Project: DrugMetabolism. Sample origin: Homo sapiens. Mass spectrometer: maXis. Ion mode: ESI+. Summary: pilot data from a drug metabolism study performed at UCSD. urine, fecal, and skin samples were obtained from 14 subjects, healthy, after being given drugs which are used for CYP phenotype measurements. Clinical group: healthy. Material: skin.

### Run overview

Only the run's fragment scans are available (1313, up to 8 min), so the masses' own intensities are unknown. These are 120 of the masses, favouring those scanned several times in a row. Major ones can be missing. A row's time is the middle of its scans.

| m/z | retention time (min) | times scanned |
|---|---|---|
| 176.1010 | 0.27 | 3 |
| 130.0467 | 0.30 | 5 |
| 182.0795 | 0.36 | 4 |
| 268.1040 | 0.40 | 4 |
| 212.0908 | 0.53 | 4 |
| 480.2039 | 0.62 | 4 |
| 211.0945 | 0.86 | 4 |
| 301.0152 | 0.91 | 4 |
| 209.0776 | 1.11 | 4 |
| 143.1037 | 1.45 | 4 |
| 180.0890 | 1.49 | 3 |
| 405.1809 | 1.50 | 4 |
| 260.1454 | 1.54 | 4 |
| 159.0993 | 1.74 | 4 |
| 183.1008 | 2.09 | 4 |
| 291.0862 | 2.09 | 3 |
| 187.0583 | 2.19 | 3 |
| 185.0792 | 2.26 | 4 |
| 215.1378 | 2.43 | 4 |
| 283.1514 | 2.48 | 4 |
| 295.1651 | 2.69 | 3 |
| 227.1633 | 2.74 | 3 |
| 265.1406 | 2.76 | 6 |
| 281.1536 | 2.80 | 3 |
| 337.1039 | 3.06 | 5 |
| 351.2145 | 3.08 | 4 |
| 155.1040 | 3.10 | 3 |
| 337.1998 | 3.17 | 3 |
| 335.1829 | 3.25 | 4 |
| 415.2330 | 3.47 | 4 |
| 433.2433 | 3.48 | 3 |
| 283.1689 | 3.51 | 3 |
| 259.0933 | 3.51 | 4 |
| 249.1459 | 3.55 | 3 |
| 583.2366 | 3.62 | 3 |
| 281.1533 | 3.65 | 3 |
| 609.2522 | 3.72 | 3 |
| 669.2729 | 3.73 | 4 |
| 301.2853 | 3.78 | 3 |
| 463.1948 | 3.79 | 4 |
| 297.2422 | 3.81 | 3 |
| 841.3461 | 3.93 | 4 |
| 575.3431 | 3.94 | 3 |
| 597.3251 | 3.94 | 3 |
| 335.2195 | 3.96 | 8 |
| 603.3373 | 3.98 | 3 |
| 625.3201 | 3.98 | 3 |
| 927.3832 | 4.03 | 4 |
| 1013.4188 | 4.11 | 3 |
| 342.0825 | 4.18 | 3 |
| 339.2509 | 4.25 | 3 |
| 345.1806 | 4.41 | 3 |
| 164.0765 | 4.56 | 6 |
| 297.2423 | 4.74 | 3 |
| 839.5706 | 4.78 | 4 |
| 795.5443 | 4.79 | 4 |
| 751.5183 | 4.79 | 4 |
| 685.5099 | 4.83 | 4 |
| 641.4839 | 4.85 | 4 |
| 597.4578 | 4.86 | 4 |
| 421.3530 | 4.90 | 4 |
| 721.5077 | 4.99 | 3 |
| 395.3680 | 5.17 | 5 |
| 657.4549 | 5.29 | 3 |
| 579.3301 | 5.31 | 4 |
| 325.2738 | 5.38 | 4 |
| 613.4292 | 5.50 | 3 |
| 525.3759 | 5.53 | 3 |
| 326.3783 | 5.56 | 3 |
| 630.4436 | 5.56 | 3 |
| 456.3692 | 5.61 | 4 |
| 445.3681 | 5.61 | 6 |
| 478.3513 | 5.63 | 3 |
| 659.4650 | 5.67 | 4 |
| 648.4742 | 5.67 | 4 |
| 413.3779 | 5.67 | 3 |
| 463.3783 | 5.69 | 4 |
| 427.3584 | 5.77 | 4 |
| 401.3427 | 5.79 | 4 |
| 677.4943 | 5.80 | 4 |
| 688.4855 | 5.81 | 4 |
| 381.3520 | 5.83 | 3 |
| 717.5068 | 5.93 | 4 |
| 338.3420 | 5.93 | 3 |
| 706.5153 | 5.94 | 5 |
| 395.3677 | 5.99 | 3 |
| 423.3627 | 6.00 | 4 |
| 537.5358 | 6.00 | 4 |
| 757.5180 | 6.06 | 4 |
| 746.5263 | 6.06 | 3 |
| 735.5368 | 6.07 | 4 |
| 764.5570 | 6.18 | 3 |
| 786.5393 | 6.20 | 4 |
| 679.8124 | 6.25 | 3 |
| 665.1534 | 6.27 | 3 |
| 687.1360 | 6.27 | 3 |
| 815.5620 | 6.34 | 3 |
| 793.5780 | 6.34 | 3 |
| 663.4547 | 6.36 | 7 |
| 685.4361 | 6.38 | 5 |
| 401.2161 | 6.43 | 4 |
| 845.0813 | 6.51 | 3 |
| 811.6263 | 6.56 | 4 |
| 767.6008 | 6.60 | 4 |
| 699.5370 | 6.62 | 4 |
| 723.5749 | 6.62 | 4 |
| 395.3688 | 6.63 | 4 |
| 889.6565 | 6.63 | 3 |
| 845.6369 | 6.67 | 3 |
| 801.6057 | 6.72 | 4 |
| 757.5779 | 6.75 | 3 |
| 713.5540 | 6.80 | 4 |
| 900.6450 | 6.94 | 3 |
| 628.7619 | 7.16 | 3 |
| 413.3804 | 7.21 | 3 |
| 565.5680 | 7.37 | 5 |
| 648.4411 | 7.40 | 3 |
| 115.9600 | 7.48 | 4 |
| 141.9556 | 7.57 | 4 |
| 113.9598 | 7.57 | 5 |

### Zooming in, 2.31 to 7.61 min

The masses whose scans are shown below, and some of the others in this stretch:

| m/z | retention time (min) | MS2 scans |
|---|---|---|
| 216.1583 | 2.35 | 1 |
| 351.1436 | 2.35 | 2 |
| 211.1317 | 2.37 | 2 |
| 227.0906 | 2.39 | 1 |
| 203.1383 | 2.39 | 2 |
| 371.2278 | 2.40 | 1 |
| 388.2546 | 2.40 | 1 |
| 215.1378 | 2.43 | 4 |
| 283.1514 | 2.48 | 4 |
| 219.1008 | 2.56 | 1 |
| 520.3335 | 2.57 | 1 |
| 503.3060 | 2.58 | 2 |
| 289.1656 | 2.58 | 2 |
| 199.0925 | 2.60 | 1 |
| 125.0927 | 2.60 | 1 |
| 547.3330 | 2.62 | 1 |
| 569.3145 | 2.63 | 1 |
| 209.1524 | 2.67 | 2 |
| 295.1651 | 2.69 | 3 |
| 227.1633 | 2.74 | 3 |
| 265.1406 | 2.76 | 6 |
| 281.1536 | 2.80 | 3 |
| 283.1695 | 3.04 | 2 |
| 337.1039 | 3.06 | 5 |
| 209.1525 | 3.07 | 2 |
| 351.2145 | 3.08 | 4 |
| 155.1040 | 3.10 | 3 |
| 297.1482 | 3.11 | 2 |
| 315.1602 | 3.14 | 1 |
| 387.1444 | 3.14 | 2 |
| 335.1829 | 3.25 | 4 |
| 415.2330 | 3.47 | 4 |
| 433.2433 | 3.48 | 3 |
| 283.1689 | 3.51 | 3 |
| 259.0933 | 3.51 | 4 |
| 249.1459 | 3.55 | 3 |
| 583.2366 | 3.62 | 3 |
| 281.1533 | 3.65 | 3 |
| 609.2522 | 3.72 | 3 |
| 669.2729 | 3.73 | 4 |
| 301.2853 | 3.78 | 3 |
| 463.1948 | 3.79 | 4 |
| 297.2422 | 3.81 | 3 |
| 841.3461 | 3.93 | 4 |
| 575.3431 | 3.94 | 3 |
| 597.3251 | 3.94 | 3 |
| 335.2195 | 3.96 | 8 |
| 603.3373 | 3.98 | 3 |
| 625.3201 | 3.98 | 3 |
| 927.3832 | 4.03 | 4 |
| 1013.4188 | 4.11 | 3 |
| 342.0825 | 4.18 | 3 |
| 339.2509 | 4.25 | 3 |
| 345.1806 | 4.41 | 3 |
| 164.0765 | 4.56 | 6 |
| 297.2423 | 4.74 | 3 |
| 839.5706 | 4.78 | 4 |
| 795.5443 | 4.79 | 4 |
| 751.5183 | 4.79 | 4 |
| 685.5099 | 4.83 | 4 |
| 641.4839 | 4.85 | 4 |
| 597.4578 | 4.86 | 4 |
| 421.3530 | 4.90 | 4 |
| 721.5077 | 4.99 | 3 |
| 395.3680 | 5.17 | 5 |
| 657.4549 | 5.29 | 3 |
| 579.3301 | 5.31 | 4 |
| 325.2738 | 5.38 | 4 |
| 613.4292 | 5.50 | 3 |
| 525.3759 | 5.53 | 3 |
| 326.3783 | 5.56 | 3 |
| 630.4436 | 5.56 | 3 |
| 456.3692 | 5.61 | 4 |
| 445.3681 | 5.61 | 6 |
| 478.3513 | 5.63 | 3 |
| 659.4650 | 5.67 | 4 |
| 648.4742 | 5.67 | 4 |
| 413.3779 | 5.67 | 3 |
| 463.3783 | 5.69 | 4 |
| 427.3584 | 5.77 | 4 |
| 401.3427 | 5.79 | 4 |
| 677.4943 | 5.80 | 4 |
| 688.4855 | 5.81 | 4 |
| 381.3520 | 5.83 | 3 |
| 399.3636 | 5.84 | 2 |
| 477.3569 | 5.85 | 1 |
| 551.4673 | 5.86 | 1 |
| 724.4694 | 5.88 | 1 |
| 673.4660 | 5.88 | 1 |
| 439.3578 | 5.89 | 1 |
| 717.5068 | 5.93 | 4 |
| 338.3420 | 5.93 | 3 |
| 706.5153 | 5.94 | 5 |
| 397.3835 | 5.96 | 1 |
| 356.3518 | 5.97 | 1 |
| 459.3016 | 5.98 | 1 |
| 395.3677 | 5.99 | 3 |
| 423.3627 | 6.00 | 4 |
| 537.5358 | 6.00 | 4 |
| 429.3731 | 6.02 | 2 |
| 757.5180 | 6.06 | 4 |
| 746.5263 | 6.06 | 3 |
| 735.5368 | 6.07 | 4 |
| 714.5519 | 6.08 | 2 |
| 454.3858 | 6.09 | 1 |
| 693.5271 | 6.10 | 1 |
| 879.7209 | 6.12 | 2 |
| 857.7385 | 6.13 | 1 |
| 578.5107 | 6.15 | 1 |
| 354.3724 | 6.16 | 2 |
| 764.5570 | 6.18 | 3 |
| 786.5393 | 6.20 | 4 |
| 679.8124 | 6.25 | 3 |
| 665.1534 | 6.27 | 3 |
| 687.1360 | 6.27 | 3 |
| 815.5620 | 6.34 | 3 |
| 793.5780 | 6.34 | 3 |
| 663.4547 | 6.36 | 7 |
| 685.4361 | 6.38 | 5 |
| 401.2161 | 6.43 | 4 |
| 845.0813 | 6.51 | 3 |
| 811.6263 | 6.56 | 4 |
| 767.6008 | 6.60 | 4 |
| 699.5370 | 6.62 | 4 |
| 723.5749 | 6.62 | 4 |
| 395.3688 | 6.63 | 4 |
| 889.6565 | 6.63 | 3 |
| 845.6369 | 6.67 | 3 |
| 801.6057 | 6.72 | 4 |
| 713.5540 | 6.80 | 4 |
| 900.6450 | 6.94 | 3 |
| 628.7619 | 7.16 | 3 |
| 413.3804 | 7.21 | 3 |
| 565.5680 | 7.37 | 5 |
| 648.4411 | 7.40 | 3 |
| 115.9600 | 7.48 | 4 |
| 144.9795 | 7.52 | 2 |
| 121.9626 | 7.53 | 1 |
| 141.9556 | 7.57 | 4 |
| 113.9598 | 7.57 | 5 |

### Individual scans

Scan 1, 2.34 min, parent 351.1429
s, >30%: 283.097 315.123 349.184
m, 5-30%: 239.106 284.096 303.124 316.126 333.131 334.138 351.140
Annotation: Ion C18H23O7+, likely [M+H]+ of C18H22O7; structure open. A better scan would help confirm this.
Peaks: 351.140: C18H23O7+ (precursor); 333.131: C18H21O6+ (H2O lost); 315.123: C18H19O5+ (2 H2O lost); 303.124: C17H19O5+ (CH4O2 lost); 283.097: C17H15O4+; 239.106: C16H15O2+

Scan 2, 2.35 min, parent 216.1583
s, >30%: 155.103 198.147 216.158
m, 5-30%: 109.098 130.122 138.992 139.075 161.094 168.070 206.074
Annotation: Ion formula probably C11H22NO3+.

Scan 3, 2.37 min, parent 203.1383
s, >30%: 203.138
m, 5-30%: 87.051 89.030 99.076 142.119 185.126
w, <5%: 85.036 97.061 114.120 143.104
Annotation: Ion formula probably C9H19N2O3+.

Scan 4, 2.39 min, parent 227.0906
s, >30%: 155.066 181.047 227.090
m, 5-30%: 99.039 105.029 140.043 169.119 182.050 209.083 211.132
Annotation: Ion C11H15O5+, likely [M+H]+ of C11H14O5; structure open.

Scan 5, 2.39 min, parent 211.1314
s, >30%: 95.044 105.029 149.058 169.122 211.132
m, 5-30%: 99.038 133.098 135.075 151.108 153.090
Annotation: Composition C12H19O3+; not identified further. A better scan would help confirm this. Much of the strong signal is not assigned to this ion.

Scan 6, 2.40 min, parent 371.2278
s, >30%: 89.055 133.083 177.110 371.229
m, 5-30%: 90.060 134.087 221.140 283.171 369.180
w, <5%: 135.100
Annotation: Composition C16H35O9+; not identified further. A better scan would help confirm this. Much of the strong signal is not assigned to this ion.

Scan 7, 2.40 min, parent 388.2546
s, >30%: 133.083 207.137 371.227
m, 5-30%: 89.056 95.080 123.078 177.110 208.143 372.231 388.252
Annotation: Ion formula probably C16H38NO9+. Another ion of the same compound would help confirm this.
Peaks: 388.252: C16H38NO9+ (precursor); 371.227: C16H35O9+ (NH3 lost); 207.137: C13H19O2+; 177.110: C8H17O4+; 123.078: C8H11O+

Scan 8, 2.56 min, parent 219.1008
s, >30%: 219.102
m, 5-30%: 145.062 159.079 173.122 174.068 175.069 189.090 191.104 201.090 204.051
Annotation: Composition C13H15O3+; not identified further.

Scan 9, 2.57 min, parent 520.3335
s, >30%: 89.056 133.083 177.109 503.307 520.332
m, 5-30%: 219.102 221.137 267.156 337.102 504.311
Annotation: Ion formula probably C22H50NO12+. A better scan would help confirm this.

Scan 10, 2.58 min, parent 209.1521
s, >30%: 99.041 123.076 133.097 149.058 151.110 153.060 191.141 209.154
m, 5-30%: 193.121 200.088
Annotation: Ion formula probably C13H21O2+. A better scan would help confirm this.

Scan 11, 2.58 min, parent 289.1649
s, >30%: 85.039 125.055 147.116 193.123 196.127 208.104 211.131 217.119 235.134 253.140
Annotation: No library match. No confident formula. Precursor loses 3 H2O to 235.134. Small ions: 85.039 C3H5N2O+.

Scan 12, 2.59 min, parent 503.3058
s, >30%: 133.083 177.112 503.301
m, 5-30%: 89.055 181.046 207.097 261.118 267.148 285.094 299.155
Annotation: Composition C22H47O12+; not identified further. A better scan would help confirm this. Much of the strong signal is not assigned to this ion.

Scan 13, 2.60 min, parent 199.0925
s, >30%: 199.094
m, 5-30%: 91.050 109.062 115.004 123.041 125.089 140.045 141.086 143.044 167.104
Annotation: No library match. No confident formula.

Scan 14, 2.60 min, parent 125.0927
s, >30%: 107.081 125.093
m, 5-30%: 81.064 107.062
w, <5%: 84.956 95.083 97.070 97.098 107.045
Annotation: Ion formula probably C6H14NaO+. A better scan would help confirm this.

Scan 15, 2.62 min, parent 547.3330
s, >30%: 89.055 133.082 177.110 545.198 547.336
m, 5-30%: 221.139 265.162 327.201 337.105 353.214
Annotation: Ion formula probably C24H51O13+. Much of the strong signal is not assigned to this ion.

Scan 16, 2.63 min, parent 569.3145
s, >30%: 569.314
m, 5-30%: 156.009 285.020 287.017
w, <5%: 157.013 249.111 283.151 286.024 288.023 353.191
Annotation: [M+Na]+ of C24H50O13, probably dodecaethylene glycol, OCCOCCOCCOCCOCCOCCOCCOCCOCCOCCOCCOCCO. Another ion of the same compound would help confirm this.

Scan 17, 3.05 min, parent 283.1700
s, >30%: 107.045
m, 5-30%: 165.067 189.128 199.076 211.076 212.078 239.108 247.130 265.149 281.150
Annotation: Ion formula probably C19H23O2+. A better scan would help confirm this. Much of the strong signal is not assigned to this ion.

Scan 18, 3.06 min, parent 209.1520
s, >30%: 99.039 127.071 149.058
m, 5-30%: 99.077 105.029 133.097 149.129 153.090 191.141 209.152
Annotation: Ion formula probably C13H21O2+. A better scan would help confirm this. Much of the strong signal is not assigned to this ion.

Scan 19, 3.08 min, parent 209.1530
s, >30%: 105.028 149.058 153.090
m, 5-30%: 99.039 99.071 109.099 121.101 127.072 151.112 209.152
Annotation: Ion formula probably C13H21O2+. Much of the strong signal is not assigned to this ion.

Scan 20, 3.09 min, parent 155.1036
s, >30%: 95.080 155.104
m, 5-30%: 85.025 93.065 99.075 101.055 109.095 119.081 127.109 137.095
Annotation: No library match. No confident formula. Precursor loses CO to 127.109, 2 H2O to 119.081.

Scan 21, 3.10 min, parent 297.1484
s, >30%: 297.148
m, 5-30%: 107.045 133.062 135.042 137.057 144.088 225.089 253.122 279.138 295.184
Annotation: Ion formula probably C19H21O3+.

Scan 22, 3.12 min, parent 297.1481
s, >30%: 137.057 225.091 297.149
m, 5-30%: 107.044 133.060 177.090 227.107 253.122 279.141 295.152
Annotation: Ion formula probably C19H21O3+.

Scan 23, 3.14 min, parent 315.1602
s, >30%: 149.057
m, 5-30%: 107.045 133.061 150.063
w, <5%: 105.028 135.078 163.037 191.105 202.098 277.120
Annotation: Ion formula probably C19H23O4+.
Peaks: 191.105: C12H15O2+; 163.037: C9H7O3+; 149.057: C9H9O2+

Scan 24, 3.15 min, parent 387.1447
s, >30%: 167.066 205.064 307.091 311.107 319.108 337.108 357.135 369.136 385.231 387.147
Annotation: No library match. No confident formula. Precursor loses CH2O to 357.135.

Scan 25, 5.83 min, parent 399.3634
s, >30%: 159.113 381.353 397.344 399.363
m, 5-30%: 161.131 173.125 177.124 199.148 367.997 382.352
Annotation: Ion formula probably C28H47O+.
Chance of each structure for C28H46O [M+H]+: episterol, C=C(CCC(C)C1CCC2C3=CCC4CC(O)CCC4(C)C3CCC21C)C(C)C, p=0.25; fecosterol, C=C(CCC(C)C1CCC2C3=C(CCC21C)C1(C)CCC(O)CC1CC3)C(C)C, p=0.11; CC(C)C(C)CCC(C)C1CC=C2C3=CCC4CC(O)CCC4(C)C3CCC21C, p=0.08; other, p=0.56
Peaks: 399.363: C28H47O+ (precursor); 381.353: C28H45+ (H2O lost); 199.148: C15H19+; 161.131: C12H17+

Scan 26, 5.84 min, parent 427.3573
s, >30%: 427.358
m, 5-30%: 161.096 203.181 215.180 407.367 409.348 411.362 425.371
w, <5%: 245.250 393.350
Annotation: Composition C29H47O2+; not identified further.

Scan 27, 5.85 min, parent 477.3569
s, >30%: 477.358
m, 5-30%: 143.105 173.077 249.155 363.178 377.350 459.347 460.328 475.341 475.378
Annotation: Ion formula probably C29H49O5+. A better scan would help confirm this.

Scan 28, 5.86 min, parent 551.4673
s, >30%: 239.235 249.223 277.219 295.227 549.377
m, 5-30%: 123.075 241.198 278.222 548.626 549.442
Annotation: Ion formula probably C34H63O5+.

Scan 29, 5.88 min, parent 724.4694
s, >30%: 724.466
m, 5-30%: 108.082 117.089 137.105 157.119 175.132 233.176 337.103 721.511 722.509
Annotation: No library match. No confident formula. Small ions: 108.082 C7H10N+.

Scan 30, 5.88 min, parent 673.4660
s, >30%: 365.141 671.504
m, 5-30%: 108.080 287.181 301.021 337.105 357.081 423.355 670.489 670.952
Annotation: Ion formula probably C40H65O8+. Much of the strong signal is not assigned to this ion.

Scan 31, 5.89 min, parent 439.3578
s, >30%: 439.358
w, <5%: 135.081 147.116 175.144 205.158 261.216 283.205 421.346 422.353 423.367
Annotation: Ion formula probably C30H47O2+.
Chance of each structure for C30H46O2 [M+H]+: Cornusalterin L, CC(C)=CC1CC(C2CCC3(C)C4=CCC5C(C)(C)C(=O)CCC5(C)C4CCC23C)CO1, p=0.16; CC12CCC3C(C)(C)C(=O)CCC3(C)C1CCC1=C(CCC3C(C)(C)C(=O)CCC13C)C2, p=0.05; CC1(C)C=C2C3CC(=O)C4C5(C)CCC(=O)C(C)(C)C5CCC4(C)C3(C)CCC2(C)CC1, p=0.04; other, p=0.75
Peaks: 421.346: C30H45O+ (H2O lost); 283.205: C20H27O+; 205.158: C14H21O+; 147.116: C11H15+; 135.081: C9H11O+

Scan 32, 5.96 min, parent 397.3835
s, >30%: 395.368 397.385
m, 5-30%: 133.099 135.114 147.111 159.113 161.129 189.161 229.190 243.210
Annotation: Ion formula probably C29H49+.

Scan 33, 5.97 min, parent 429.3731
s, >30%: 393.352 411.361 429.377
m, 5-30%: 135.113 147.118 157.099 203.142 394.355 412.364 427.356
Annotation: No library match. Candidate ion formulas, none certain: C29H49O2+ 0.91. If C29H49O2+: peaks explained: 411.361 C29H47O+, 393.352 C29H45+, 203.142 C14H19O+. Precursor loses H2O to 411.361, 2 H2O to 393.352.

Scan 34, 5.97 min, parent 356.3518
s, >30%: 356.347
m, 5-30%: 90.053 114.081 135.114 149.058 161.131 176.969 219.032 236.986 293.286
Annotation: Ion formula probably C22H46NO2+.

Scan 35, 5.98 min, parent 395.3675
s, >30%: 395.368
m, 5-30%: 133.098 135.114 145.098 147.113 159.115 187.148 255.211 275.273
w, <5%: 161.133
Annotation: Composition C29H47+; not identified further. A better scan would help confirm this.

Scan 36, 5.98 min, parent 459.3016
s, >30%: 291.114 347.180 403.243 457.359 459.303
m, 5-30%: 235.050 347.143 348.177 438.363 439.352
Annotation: Ion formula probably C30H39N2O2+. A better scan would help confirm this. Much of the strong signal is not assigned to this ion.

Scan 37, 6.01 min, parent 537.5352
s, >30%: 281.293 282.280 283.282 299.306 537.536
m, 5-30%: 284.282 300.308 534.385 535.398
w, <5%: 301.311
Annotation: Tentatively N-[2-(hexadecanoylamino)ethyl]hexadecanamide, CCCCCCCCCCCCCCCC(=O)NCCNC(=O)CCCCCCCCCCCCCCC or a related isomer (C34H68N2O2, [M+H]+). A better scan would help confirm this.
Peaks: 537.536: C34H69N2O2+ (precursor); 299.306: C18H39N2O+; 282.280: C18H36NO+; 281.293: C18H37N2+

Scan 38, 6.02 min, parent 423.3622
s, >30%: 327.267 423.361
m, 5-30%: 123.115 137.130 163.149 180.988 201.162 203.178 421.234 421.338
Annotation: Ion formula probably C30H47O+.

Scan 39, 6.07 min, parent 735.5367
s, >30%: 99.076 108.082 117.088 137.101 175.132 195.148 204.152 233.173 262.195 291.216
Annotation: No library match. No confident formula. Small ions: 108.082 C7H10N+.

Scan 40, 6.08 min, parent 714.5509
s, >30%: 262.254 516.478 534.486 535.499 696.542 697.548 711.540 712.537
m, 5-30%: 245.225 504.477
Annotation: A weak lead: HexCer 34:2;O3, C40H75NO9, [M+H]+.
Peaks: 696.542: C40H74NO8+ (H2O lost); 534.486: C34H64NO3+; 516.478: C34H62NO2+; 504.477: C33H62NO2+; 262.254: C18H32N+; 245.225: C18H29+

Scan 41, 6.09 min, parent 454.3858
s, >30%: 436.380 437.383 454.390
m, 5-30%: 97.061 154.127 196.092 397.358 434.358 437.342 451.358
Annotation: Ion formula probably C27H52NO4+. A better scan would help confirm this.
Peaks: 436.380: C27H50NO3+ (H2O lost)

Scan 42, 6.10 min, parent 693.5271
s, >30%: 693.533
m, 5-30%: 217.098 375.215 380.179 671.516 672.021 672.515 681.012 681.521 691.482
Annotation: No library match. No confident formula.

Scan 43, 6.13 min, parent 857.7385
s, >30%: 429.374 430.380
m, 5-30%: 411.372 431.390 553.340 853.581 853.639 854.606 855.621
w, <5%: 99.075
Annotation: Ion formula probably C58H97O4+. A better scan would help confirm this.
Peaks: 431.390: C29H51O2+; 429.374: C29H49O2+

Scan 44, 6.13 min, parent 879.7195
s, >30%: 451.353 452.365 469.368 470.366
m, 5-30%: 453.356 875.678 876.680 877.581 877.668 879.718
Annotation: Ion formula probably C58H96NaO4+. A better scan would help confirm this.
Peaks: 879.718: C58H96NaO4+ (precursor); 469.368: C31H49O3+

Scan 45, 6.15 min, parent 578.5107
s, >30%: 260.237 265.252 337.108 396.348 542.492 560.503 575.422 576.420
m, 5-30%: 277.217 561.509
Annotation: Ion formula probably C36H68NO4+. A better scan would help confirm this.
Peaks: 560.503: C36H66NO3+ (H2O lost); 542.492: C36H64NO2+ (2 H2O lost); 396.348: C24H46NO3+; 277.217: C18H29O2+; 265.252: C18H33O+; 260.237: C18H30N+

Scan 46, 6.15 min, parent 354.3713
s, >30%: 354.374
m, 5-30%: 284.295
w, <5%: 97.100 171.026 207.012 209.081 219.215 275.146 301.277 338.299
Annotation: Ion formula probably C23H48NO+. A better scan would help confirm this.

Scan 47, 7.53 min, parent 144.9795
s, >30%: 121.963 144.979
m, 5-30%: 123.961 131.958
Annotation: Reads as inorganic or metal-containing ion. A better scan would help confirm this.

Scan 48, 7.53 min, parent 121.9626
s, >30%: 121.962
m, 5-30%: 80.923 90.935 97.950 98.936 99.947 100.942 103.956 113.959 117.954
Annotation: Reads as inorganic or metal-containing ion.

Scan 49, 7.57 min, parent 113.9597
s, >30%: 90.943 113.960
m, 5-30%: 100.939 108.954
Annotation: Reads as inorganic or metal-containing ion.

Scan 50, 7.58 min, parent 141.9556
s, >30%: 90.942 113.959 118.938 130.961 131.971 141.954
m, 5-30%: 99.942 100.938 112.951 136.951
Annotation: Reads as inorganic or metal-containing ion.

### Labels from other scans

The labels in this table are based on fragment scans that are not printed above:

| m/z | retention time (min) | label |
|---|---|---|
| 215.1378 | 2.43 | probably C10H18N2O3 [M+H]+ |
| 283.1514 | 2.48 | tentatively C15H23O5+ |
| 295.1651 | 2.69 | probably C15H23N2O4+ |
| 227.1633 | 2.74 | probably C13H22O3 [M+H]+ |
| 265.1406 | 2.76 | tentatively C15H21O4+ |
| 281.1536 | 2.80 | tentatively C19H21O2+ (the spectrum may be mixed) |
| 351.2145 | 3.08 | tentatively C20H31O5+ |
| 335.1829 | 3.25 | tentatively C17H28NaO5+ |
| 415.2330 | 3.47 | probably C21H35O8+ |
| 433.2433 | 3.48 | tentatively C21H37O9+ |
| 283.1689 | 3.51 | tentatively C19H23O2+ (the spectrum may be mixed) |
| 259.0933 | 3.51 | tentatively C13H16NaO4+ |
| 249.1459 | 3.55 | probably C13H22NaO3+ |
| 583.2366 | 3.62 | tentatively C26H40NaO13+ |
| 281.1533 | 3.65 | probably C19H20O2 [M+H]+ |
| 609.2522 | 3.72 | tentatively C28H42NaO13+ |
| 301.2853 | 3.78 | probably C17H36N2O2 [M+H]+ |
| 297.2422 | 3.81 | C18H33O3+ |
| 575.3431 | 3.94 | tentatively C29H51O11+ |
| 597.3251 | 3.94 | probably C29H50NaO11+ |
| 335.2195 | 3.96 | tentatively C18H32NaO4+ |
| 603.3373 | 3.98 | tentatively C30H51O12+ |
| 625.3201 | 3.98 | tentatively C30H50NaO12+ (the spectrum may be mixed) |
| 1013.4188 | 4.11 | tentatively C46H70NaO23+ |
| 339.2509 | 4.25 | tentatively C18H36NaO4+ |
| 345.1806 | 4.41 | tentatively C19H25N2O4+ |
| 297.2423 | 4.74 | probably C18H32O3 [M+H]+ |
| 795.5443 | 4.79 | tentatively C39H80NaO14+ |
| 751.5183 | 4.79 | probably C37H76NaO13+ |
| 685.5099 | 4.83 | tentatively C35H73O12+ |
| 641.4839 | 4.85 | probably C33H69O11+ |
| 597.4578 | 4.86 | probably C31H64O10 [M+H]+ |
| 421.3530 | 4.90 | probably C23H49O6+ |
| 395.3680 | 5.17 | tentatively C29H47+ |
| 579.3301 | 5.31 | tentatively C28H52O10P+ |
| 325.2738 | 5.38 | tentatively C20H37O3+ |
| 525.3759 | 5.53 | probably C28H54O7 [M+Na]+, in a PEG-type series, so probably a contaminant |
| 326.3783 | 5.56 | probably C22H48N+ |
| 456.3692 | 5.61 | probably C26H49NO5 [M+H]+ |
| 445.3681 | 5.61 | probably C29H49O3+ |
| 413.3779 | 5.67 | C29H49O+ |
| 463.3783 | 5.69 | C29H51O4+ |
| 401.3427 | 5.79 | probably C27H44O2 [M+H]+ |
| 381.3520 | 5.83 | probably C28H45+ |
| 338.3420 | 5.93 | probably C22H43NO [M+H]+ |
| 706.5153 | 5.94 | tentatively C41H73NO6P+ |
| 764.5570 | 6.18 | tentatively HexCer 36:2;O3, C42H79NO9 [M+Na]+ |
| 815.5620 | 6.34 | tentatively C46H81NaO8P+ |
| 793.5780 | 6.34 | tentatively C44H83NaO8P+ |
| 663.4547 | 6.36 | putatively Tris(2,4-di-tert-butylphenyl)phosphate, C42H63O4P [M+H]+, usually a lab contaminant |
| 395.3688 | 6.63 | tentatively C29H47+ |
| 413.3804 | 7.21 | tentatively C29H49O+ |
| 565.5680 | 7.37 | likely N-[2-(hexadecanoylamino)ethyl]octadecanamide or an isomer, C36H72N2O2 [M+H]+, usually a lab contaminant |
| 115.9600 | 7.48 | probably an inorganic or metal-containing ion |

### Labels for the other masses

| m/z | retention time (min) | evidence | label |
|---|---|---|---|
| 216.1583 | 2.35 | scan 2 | tentatively C11H22NO3+ |
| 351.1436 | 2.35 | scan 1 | probably C18H22O7 [M+H]+ |
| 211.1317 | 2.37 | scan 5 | probably C12H19O3+ (the spectrum may be mixed) |
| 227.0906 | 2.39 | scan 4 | probably C11H14O5 [M+H]+ |
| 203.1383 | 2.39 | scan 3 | tentatively C9H19N2O3+ |
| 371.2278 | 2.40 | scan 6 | probably C16H35O9+ (the spectrum may be mixed), in a PEG-type series, so probably a contaminant |
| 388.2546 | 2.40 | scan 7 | tentatively C16H38NO9+ |
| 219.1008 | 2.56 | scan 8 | probably C13H15O3+ |
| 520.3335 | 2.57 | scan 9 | tentatively C22H50NO12+ |
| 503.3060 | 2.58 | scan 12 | probably C22H47O12+ (the spectrum may be mixed), in a PEG-type series, so probably a contaminant |
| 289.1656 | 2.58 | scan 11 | unassigned |
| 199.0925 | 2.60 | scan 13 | unassigned |
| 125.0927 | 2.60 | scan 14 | tentatively C6H14NaO+ |
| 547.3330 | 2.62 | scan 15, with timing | probably [M+H]+ of the molecule that gives 569.3145 (likely dodecaethylene glycol), usually a lab contaminant |
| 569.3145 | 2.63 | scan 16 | likely dodecaethylene glycol, C24H50O13 [M+Na]+, usually a lab contaminant |
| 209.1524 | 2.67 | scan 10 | tentatively C13H21O2+ |
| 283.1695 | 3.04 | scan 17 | tentatively C19H23O2+ (the spectrum may be mixed) |
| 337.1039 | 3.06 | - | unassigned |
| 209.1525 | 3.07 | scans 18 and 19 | tentatively C13H21O2+ (the spectrum may be mixed) |
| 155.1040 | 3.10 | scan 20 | unassigned |
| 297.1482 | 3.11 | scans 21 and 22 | tentatively C19H21O3+ |
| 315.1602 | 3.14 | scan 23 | tentatively C19H23O4+ |
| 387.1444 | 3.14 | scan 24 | unassigned |
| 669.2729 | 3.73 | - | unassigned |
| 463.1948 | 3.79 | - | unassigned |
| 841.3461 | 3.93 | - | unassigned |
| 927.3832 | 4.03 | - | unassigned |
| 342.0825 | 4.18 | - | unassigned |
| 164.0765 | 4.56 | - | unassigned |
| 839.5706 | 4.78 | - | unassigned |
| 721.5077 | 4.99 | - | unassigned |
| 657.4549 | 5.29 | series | probably a PEG-type polymer or detergent, one of a series 44.026 Da apart in neutral mass |
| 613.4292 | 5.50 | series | probably a PEG-type polymer or detergent, one of a series 44.026 Da apart in neutral mass |
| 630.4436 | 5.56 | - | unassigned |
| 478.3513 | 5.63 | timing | probably [M+Na]+ of the molecule that gives 456.3692 (C26H49NO5) |
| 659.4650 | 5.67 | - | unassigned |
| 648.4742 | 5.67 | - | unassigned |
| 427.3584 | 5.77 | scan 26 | probably C29H47O2+ |
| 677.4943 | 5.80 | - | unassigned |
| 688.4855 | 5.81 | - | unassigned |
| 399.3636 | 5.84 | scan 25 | tentatively C28H47O+ |
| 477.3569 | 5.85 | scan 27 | tentatively C29H49O5+ |
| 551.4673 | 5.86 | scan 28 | tentatively C34H63O5+ |
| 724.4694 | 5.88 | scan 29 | unassigned |
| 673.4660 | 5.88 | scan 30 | tentatively C40H65O8+ (the spectrum may be mixed) |
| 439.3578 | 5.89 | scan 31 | tentatively C30H47O2+ |
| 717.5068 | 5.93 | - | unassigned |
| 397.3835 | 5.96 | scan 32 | tentatively C29H49+ |
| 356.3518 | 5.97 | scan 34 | tentatively C22H46NO2+ |
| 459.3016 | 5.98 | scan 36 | tentatively C30H39N2O2+ (the spectrum may be mixed) |
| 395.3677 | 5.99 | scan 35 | probably C29H47+ |
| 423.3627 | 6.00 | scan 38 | tentatively C30H47O+ |
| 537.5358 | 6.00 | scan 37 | tentatively N-[2-(hexadecanoylamino)ethyl]hexadecanamide or an isomer, C34H68N2O2 [M+H]+, usually a lab contaminant |
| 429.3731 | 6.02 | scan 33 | unassigned |
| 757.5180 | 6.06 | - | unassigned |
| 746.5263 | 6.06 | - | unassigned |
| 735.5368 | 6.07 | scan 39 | unassigned |
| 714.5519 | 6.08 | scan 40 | tentatively HexCer 34:2;O3, C40H75NO9 [M+H]+ |
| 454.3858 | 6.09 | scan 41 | tentatively C27H52NO4+ |
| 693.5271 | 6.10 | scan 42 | unassigned |
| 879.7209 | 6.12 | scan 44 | tentatively C58H96NaO4+ |
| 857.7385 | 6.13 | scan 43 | tentatively C58H97O4+ |
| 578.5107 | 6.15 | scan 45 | tentatively C36H68NO4+ |
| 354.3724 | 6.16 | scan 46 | tentatively C23H48NO+ |
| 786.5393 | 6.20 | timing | probably [M+2Na-H]+ of the molecule that gives 764.5570 (tentatively HexCer 36:2;O3) |
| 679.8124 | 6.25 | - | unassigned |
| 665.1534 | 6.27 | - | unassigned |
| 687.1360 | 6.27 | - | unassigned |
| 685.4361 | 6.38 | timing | probably [M+Na]+ of the molecule that gives 663.4547 (putatively Tris(2,4-di-tert-butylphenyl)phosphate), usually a lab contaminant |
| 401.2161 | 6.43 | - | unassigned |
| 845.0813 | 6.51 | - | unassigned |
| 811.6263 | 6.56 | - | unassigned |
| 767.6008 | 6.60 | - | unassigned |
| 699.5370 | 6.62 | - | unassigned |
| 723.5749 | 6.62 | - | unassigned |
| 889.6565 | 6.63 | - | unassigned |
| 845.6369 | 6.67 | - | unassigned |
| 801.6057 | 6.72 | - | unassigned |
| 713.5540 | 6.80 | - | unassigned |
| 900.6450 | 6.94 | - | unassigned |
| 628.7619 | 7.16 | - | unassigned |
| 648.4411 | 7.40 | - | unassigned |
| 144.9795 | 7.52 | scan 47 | probably an inorganic or metal-containing ion |
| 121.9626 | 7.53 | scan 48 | probably an inorganic or metal-containing ion |
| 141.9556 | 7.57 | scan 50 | probably an inorganic or metal-containing ion |
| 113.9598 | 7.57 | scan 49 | probably an inorganic or metal-containing ion |

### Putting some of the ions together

- At 2.63 min, 2 masses probably come from one molecule, likely dodecaethylene glycol (C24H50O13), usually a lab contaminant: 569.3145 [M+Na]+ and 547.3330 [M+H]+.
- At 5.61 min, 2 masses probably come from one molecule, C26H49NO5: 456.3692 [M+H]+ and 478.3513 [M+Na]+.
- At 6.18 min, 2 masses probably come from one molecule, tentatively HexCer 36:2;O3 (C42H79NO9): 764.5570 [M+Na]+ and 786.5393 [M+2Na-H]+.
- At 6.36 min, 2 masses probably come from one molecule, putatively Tris(2,4-di-tert-butylphenyl)phosphate (C42H63O4P), usually a lab contaminant: 663.4547 [M+H]+ and 685.4361 [M+Na]+.